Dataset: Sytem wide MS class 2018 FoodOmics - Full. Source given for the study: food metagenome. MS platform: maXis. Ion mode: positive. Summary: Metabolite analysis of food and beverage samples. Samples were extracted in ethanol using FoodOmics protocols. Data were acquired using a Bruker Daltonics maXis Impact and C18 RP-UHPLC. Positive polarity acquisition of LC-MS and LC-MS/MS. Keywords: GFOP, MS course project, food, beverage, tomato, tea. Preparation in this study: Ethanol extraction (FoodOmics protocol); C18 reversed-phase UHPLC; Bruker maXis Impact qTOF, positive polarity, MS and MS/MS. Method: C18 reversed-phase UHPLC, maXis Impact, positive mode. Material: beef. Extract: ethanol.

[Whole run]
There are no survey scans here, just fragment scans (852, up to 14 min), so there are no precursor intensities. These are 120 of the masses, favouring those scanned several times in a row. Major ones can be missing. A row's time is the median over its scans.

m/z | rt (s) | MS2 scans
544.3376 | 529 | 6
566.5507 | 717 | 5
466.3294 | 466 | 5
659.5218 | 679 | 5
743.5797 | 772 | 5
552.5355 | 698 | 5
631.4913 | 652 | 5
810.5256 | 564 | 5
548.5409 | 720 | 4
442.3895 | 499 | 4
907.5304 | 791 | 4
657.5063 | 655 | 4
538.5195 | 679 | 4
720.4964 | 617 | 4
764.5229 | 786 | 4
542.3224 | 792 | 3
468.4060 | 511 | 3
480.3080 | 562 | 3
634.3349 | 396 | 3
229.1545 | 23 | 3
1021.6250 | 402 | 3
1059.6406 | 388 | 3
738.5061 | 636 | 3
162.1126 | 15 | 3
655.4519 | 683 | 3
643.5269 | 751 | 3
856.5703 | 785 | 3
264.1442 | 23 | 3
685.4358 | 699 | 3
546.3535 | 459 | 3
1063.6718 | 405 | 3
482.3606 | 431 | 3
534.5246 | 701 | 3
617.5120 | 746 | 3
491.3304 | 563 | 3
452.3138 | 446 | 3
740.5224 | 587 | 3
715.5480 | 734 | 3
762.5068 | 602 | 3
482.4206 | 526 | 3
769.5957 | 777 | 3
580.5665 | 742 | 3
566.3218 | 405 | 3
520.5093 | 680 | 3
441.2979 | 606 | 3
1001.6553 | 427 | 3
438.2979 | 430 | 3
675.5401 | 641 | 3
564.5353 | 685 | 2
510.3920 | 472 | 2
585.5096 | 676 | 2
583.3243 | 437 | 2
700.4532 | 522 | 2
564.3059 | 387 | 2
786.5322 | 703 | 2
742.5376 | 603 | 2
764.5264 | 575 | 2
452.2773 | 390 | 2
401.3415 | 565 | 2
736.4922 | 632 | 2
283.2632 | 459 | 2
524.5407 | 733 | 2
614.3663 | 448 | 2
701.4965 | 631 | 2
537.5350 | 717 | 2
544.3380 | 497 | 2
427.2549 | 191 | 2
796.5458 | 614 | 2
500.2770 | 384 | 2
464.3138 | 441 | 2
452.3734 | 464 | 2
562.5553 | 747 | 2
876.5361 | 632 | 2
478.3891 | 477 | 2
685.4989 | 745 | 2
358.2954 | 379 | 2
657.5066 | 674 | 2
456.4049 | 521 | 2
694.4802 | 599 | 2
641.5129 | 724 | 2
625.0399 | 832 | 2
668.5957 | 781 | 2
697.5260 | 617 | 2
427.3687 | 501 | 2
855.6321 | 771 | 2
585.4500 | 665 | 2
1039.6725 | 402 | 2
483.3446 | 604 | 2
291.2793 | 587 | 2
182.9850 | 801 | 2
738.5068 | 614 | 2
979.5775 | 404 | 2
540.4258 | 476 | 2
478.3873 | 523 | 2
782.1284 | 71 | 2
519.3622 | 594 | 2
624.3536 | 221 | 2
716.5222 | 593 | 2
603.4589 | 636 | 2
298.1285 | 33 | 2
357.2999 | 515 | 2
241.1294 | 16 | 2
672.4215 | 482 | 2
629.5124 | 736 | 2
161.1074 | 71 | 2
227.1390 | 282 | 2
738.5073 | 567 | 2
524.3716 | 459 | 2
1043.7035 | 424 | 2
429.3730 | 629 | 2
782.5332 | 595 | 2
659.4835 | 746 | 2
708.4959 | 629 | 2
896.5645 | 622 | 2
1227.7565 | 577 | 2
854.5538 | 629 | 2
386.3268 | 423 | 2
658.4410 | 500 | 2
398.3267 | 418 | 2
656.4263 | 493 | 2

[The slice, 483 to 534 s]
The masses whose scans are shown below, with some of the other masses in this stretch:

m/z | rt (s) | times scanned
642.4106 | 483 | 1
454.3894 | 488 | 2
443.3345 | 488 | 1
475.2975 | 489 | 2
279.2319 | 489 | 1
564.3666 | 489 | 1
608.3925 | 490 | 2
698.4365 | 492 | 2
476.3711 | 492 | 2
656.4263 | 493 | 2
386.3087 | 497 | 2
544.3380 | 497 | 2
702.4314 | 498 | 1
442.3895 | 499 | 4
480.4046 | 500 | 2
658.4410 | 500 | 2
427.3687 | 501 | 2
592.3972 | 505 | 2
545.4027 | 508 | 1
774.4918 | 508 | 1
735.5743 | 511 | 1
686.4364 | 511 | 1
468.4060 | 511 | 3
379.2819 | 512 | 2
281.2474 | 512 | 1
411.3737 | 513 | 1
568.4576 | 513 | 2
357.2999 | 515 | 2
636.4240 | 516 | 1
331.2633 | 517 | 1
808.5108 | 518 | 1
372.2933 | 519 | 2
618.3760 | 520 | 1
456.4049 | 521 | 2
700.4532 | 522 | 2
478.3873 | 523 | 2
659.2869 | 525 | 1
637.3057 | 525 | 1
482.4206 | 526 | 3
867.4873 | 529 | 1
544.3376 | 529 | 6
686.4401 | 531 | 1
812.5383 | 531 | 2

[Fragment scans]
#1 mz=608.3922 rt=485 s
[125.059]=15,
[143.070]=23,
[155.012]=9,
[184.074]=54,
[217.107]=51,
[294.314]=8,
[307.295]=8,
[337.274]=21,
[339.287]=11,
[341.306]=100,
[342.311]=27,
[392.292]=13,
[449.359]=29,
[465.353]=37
Ion formula C30H59NO9P+; adduct and structure open. Class: Glycerophospholipids. A better scan would help confirm this.
Fragment ions: 155.012: C3H8O5P+; 217.107: C10H17O5+; 337.274: C21H37O3+; 341.306: C21H41O3+; 392.292: C24H40O4+•

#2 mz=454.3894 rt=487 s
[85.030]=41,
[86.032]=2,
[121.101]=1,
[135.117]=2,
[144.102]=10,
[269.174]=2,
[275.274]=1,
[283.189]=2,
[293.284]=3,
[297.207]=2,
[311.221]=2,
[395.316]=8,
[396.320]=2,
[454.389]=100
Lipid: CAR 20:1 (C27H51NO4, [M+H]+).
Fragment ions: 135.117: C10H15+; 144.102: C7H14NO2+; 293.284: C20H37O+; 297.207: C17H29O4+; 454.389: C27H52NO4+ (precursor)

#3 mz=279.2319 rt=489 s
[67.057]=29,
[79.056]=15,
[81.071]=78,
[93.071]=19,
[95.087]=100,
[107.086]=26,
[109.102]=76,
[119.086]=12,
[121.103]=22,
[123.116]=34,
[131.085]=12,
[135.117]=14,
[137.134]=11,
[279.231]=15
Tentative composition C18H31O2+. May be an in-source fragment.
Fragment ions: 93.071: C7H9+; 95.087: C7H11+; 107.086: C8H11+; 109.102: C8H13+; 119.086: C9H11+; 131.085: C10H11+; 135.117: C10H15+; 137.134: C10H17+; 279.231: C18H31O2+ (precursor)

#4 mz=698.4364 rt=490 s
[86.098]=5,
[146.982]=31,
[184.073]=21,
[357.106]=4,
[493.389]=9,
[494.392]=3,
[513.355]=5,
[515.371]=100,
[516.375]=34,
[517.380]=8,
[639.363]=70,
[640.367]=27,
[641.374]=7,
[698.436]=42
Tentative composition C35H66NNaO9P+.
Fragment ions: 146.982: C2H5NaO4P+; 698.436: C35H66NNaO9P+ (precursor)

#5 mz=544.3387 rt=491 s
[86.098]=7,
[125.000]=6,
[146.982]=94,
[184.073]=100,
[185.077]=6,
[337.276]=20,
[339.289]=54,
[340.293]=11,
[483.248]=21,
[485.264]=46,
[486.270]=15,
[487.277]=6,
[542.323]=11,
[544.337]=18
Tentative composition C26H52NNaO7P+. A better scan would help confirm this.
Fragment ions: 86.098: C5H12N+; 146.982: C2H5NaO4P+; 337.276: C21H37O3+; 339.289: C21H39O3+; 485.264: C23H43NaO7P+ (C3H9N lost); 544.337: C26H52NNaO7P+ (precursor)

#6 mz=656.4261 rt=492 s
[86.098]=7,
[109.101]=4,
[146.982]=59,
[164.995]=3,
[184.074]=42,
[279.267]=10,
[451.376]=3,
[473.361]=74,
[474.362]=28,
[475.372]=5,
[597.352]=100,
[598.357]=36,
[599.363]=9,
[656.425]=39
Ion formula C33H64NNaO8P+; adduct and structure open. Class: Glycerophospholipids.
Fragment ions: 146.982: C2H5NaO4P+; 279.267: C17H36NaO+; 473.361: C28H50NaO4+; 656.425: C33H64NNaO8P+ (precursor)

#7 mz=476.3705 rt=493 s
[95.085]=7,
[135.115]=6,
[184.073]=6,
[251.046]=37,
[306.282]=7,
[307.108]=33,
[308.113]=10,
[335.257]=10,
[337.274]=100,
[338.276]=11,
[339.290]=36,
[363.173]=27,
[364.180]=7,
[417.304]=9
Comes out with scan 2, and together they fit one molecule, C27H51NO4, as [M+H]+ there and [M+Na]+ here. That would make the ion C27H51NNaO4+.
Fragment ions: 335.257: C19H36NaO3+; 337.274: C19H38NaO3+; 339.290: C21H39O3+

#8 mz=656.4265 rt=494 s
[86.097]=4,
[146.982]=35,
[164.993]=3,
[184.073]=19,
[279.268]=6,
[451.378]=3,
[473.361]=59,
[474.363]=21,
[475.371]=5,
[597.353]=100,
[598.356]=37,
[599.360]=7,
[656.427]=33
C33H64NNaO8P+; most likely C33H64NO8P as [M+Na]+. No structure assigned. Class: Glycerophospholipids.
Fragment ions: 86.097: C5H12N+; 146.982: C2H5NaO4P+; 473.361: C28H50NaO4+; 597.353: C30H55NaO8P+ (C3H9N lost); 656.427: C33H64NNaO8P+ (precursor)

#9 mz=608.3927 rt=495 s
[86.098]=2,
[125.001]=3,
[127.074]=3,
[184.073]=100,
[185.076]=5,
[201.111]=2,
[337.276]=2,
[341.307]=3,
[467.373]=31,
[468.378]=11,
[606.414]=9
Ion formula C30H59NO9P+; adduct and structure open. Class: Glycerophospholipids.

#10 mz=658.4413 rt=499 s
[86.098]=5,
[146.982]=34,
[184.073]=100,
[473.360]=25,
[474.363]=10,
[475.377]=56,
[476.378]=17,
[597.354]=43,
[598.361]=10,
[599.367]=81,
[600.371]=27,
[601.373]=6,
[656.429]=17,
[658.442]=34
Ion formula C33H66NNaO8P+; adduct and structure open.

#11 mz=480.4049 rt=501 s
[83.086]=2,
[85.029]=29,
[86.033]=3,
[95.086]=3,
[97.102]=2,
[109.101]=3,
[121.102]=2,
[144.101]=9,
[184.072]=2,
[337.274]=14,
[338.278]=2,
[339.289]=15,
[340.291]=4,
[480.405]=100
Probably CAR 22:2, C29H54NO4, as [M]+.
Fragment ions: 83.086: C6H11+; 85.029: C4H5O2+; 95.086: C7H11+; 97.102: C7H13+; 109.101: C8H13+; 121.102: C9H13+; 337.274: C21H37O3+; 480.405: C29H54NO4+ (precursor)

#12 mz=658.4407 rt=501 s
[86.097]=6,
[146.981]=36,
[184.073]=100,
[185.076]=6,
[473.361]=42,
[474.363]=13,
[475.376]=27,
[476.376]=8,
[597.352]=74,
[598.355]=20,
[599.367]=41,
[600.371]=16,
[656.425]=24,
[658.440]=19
Ion formula C33H66NNaO8P+; adduct and structure open.

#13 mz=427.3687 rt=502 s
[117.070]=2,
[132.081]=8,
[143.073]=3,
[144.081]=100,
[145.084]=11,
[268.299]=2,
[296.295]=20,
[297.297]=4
C28H47N2O+; most likely C28H46N2O as [M+H]+. No structure assigned. Class: Indoles and derivatives.
Fragment ions: 132.081: C9H10N+; 144.081: C10H10N+

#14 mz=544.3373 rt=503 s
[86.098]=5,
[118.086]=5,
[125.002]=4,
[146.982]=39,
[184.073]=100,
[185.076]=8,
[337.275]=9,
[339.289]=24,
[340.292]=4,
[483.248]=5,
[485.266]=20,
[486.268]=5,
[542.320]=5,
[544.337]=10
Ion formula C26H52NNaO7P+; adduct and structure open. Class: Glycerophospholipids.
Fragment ions: 118.086: C5H12NO2+; 146.982: C2H5NaO4P+; 337.275: C21H37O3+; 339.289: C19H40NaO3+; 485.266: C23H43NaO7P+ (C3H9N lost); 544.337: C26H52NNaO7P+ (precursor)

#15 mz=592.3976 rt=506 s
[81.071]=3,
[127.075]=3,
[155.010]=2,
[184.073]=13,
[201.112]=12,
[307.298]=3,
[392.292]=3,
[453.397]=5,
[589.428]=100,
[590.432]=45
Ion formula C30H59NO8P+; adduct and structure open. A better scan would help confirm this. Some main peaks are unassigned, so the spectrum may be mixed.

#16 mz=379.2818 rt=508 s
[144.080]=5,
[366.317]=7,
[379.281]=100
Tentative composition C21H40NaO4+. May be an in-source fragment.

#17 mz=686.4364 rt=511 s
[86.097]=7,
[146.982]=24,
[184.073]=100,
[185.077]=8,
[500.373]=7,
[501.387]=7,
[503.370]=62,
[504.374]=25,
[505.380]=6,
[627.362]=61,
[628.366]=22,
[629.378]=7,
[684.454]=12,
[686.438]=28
Ion formula C34H66NNaO9P+; adduct and structure open.

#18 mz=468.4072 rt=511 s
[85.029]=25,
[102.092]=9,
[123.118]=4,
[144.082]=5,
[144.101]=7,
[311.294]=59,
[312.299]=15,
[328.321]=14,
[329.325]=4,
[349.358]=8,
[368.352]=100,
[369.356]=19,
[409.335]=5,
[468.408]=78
Fragments with one fitting formula: 144.082 C10H10N+, 102.092 C5H12NO+. Formula: undetermined. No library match.

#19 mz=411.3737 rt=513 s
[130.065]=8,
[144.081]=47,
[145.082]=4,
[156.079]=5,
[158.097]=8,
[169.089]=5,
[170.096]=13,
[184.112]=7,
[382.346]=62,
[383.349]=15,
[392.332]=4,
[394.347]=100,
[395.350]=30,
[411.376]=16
Fragments with one fitting formula: 158.097 C11H12N+, 144.081 C10H10N+, 130.065 C9H8N+. Formula: undetermined. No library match.

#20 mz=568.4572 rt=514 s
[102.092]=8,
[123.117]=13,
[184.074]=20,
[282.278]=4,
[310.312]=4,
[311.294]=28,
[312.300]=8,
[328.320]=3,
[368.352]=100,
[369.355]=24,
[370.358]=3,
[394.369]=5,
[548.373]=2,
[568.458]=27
Tentative composition C33H62NO6+. A better scan would help confirm this.

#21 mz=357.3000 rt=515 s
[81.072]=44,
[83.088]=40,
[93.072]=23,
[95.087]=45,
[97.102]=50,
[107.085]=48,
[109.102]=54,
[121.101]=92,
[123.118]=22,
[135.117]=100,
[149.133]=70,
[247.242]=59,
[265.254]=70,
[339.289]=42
MG 18:1, C21H40O4, [M+H]+ (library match). Belongs to monoacylglycerol.
Fragment ions: 97.102: C7H13+; 107.085: C8H11+; 109.102: C8H13+; 121.101: C9H13+; 123.118: C9H15+; 135.117: C10H15+; 149.133: C11H17+; 265.254: C18H33O+ (C3H8O3 lost)

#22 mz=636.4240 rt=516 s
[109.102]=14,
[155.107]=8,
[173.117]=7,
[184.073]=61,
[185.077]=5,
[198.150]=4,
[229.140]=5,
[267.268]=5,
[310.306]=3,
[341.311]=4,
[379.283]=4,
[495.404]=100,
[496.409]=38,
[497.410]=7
Ion formula C32H63NO9P+; adduct and structure open.

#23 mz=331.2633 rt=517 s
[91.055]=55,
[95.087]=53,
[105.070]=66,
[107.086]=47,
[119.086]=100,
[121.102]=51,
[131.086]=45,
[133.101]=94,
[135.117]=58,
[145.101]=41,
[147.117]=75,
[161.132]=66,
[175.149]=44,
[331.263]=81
C22H35O2+; most likely C22H34O2 as [M+H]+. No structure assigned. Class: Fatty Acyls.
Fragment ions: 91.055: C7H7+; 105.070: C8H9+; 107.086: C8H11+; 119.086: C9H11+; 121.102: C9H13+; 131.086: C10H11+; 133.101: C10H13+; 135.117: C10H15+; 145.101: C11H13+; 147.117: C11H15+; 175.149: C13H19+; 331.263: C22H35O2+ (precursor)

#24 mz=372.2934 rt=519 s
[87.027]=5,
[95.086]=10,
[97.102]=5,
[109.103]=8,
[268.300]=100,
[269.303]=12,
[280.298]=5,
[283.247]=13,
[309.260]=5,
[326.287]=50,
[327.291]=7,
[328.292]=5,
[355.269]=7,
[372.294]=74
Ion formula C21H42NO2S+; adduct and structure open.

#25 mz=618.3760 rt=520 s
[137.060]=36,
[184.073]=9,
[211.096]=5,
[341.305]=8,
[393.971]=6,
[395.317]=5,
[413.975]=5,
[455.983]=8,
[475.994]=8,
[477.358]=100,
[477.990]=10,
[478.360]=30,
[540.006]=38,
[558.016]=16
Neutral losses: C2H8NO4P to 477.358. Fragments with one fitting formula: 137.060 C8H9O2+. Formula: undetermined. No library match.

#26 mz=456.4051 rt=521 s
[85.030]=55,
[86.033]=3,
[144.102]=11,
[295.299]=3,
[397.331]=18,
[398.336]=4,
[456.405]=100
[M+H]+ of CAR 20:0, C27H53NO4 (rule-based lipid annotation).
Fragment ions: 85.030: C4H5O2+; 144.102: C7H14NO2+; 456.405: C27H54NO4+ (precursor)

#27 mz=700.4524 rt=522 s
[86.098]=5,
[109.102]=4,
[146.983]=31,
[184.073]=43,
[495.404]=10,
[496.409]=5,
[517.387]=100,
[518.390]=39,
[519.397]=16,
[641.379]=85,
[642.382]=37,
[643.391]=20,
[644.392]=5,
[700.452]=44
C35H68NNaO9P+; most likely C35H68NO9P as [M+Na]+. No structure assigned. Class: Glycerophospholipids.
Fragment ions: 86.098: C5H12N+; 109.102: C8H13+; 146.983: C2H5NaO4P+; 495.404: C28H56NaO5+; 517.387: C30H54NaO5+; 641.379: C32H59NaO9P+ (C3H9N lost); 700.452: C35H68NNaO9P+ (precursor)

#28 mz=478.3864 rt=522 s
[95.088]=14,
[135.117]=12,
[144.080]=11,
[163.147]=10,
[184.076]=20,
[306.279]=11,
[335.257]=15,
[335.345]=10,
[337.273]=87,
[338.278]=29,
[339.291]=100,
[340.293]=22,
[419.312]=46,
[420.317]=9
Elutes with scan 26, and together they fit one molecule, C27H53NO4, as [M+H]+ there and [M+Na]+ here. Probably CAR 20:0, C27H53NO4, as [M+Na]+. Another ion of the same compound would help confirm this.
Fragment ions: 135.117: C10H15+; 306.279: C18H37NNaO+; 335.257: C19H36NaO3+; 337.273: C19H38NaO3+; 339.291: C21H39O3+

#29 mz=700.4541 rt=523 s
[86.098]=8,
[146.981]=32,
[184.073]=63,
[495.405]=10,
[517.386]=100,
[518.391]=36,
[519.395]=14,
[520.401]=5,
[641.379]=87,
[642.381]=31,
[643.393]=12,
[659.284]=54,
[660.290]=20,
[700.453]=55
Ion formula C35H68NNaO9P+; adduct and structure open.

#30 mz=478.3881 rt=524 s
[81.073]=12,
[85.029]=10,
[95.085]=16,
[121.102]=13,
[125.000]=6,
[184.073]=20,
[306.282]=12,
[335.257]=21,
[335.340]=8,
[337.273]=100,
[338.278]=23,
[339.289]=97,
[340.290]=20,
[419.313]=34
Comes out with scan 26, and the two masses fit one molecule, C27H53NO4, as [M+H]+ there and [M+Na]+ here. So this ion is probably C27H53NNaO4+.
Fragment ions: 85.029: C4H5O2+; 95.085: C7H11+; 121.102: C9H13+; 335.257: C19H36NaO3+; 337.273: C19H38NaO3+; 339.289: C19H40NaO3+

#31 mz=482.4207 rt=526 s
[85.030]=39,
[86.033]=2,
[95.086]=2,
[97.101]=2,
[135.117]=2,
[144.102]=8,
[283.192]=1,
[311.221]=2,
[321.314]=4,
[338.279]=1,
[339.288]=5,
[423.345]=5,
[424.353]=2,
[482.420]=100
Ion formula C29H56NO4+; adduct and structure open. Class: Fatty Acyls. A better scan would help confirm this.
Fragment ions: 85.030: C4H5O2+; 95.086: C7H11+; 97.101: C7H13+; 135.117: C10H15+; 144.102: C7H14NO2+; 482.420: C29H56NO4+ (precursor)

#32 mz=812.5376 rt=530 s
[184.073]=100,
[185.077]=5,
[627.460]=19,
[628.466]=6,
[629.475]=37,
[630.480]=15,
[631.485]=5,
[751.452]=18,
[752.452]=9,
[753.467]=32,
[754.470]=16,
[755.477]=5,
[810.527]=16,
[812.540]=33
Tentative composition C42H80NNaO10P+. Class: Glycerophospholipids.

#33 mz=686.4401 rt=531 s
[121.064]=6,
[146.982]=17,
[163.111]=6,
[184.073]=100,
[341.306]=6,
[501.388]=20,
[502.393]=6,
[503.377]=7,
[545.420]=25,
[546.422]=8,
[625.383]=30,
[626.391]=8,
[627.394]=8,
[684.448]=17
Tentative composition C36H65NO9P+. Class: Glycerophospholipids.
Fragment ions: 121.064: C8H9O+; 341.306: C21H41O3+

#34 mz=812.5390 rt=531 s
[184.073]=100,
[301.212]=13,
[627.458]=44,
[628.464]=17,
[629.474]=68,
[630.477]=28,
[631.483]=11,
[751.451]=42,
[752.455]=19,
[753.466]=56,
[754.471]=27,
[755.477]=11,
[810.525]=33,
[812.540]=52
Tentative composition C42H80NNaO10P+. Class: Glycerophospholipids.
Fragment ions: 627.458: C39H64O4P+; 628.464: C39H65O4P+•; 812.540: C42H80NNaO10P+ (precursor)

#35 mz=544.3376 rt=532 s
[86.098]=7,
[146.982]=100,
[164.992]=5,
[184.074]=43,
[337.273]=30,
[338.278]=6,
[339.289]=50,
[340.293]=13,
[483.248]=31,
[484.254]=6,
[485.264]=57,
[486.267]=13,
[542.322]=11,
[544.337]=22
C26H52NNaO7P+; most likely C26H52NO7P as [M+Na]+. No structure assigned. Class: Glycerophospholipids.
Fragment ions: 146.982: C2H5NaO4P+; 337.273: C19H38NaO3+; 339.289: C19H40NaO3+; 485.264: C23H43NaO7P+ (C3H9N lost); 544.337: C26H52NNaO7P+ (precursor)

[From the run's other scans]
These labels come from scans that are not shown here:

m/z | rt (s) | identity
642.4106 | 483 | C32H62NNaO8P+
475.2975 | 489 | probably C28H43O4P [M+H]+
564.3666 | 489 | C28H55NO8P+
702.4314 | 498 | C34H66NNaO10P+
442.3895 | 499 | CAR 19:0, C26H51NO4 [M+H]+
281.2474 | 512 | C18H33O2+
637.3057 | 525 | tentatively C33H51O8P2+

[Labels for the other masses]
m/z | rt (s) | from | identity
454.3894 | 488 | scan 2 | CAR 20:1, C27H51NO4 [M+H]+
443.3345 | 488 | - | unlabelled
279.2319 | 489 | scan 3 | tentatively C18H31O2+
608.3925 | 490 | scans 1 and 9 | probably C30H59NO9P+
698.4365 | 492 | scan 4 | tentatively C35H66NNaO9P+
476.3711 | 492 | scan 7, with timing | probably [M+Na]+ of the molecule that gives 454.3894 (CAR 20:1)
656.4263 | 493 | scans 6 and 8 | probably C33H64NO8P [M+Na]+
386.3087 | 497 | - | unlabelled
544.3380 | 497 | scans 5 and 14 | tentatively C26H52NNaO7P+
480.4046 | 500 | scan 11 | likely CAR 22:2, C29H54NO4 [M]+
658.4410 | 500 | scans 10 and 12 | probably C33H66NNaO8P+
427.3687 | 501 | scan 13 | probably C28H46N2O [M+H]+
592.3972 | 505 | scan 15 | probably C30H59NO8P+ (the spectrum may be mixed)
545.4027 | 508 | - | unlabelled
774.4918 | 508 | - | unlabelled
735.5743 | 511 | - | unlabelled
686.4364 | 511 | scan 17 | probably C34H66NNaO9P+
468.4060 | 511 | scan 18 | unlabelled
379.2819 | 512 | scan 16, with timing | probably [M+Na]+ of the molecule that gives 357.2999 (putatively MG 18:1)
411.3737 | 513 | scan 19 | unlabelled
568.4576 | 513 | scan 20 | tentatively C33H62NO6+
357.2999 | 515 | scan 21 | putatively MG 18:1, C21H40O4 [M+H]+
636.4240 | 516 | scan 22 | probably C32H63NO9P+
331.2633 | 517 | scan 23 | probably C22H34O2 [M+H]+
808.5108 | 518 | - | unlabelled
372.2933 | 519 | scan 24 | probably C21H42NO2S+
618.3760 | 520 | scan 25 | unlabelled
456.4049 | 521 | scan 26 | CAR 20:0, C27H53NO4 [M+H]+
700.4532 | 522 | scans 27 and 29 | probably C35H68NO9P [M+Na]+
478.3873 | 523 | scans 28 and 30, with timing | probably [M+Na]+ of the molecule that gives 456.4049 (CAR 20:0)
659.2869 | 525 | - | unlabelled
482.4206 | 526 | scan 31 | probably C29H56NO4+
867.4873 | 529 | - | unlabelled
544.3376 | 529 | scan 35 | probably C26H52NO7P [M+Na]+
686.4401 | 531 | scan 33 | tentatively C36H65NO9P+
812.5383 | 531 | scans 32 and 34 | tentatively C42H80NNaO10P+

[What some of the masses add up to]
- At 488 s, 2 masses probably come from one molecule, CAR 20:1 (C27H51NO4): 454.3894 [M+H]+ and 476.3711 [M+Na]+.
- At 515 s, 2 masses probably come from one molecule, putatively MG 18:1 (C21H40O4): 357.2999 [M+H]+ and 379.2819 [M+Na]+.
- At 521 s, 2 masses probably come from one molecule, CAR 20:0 (C27H53NO4): 456.4049 [M+H]+ and 478.3873 [M+Na]+.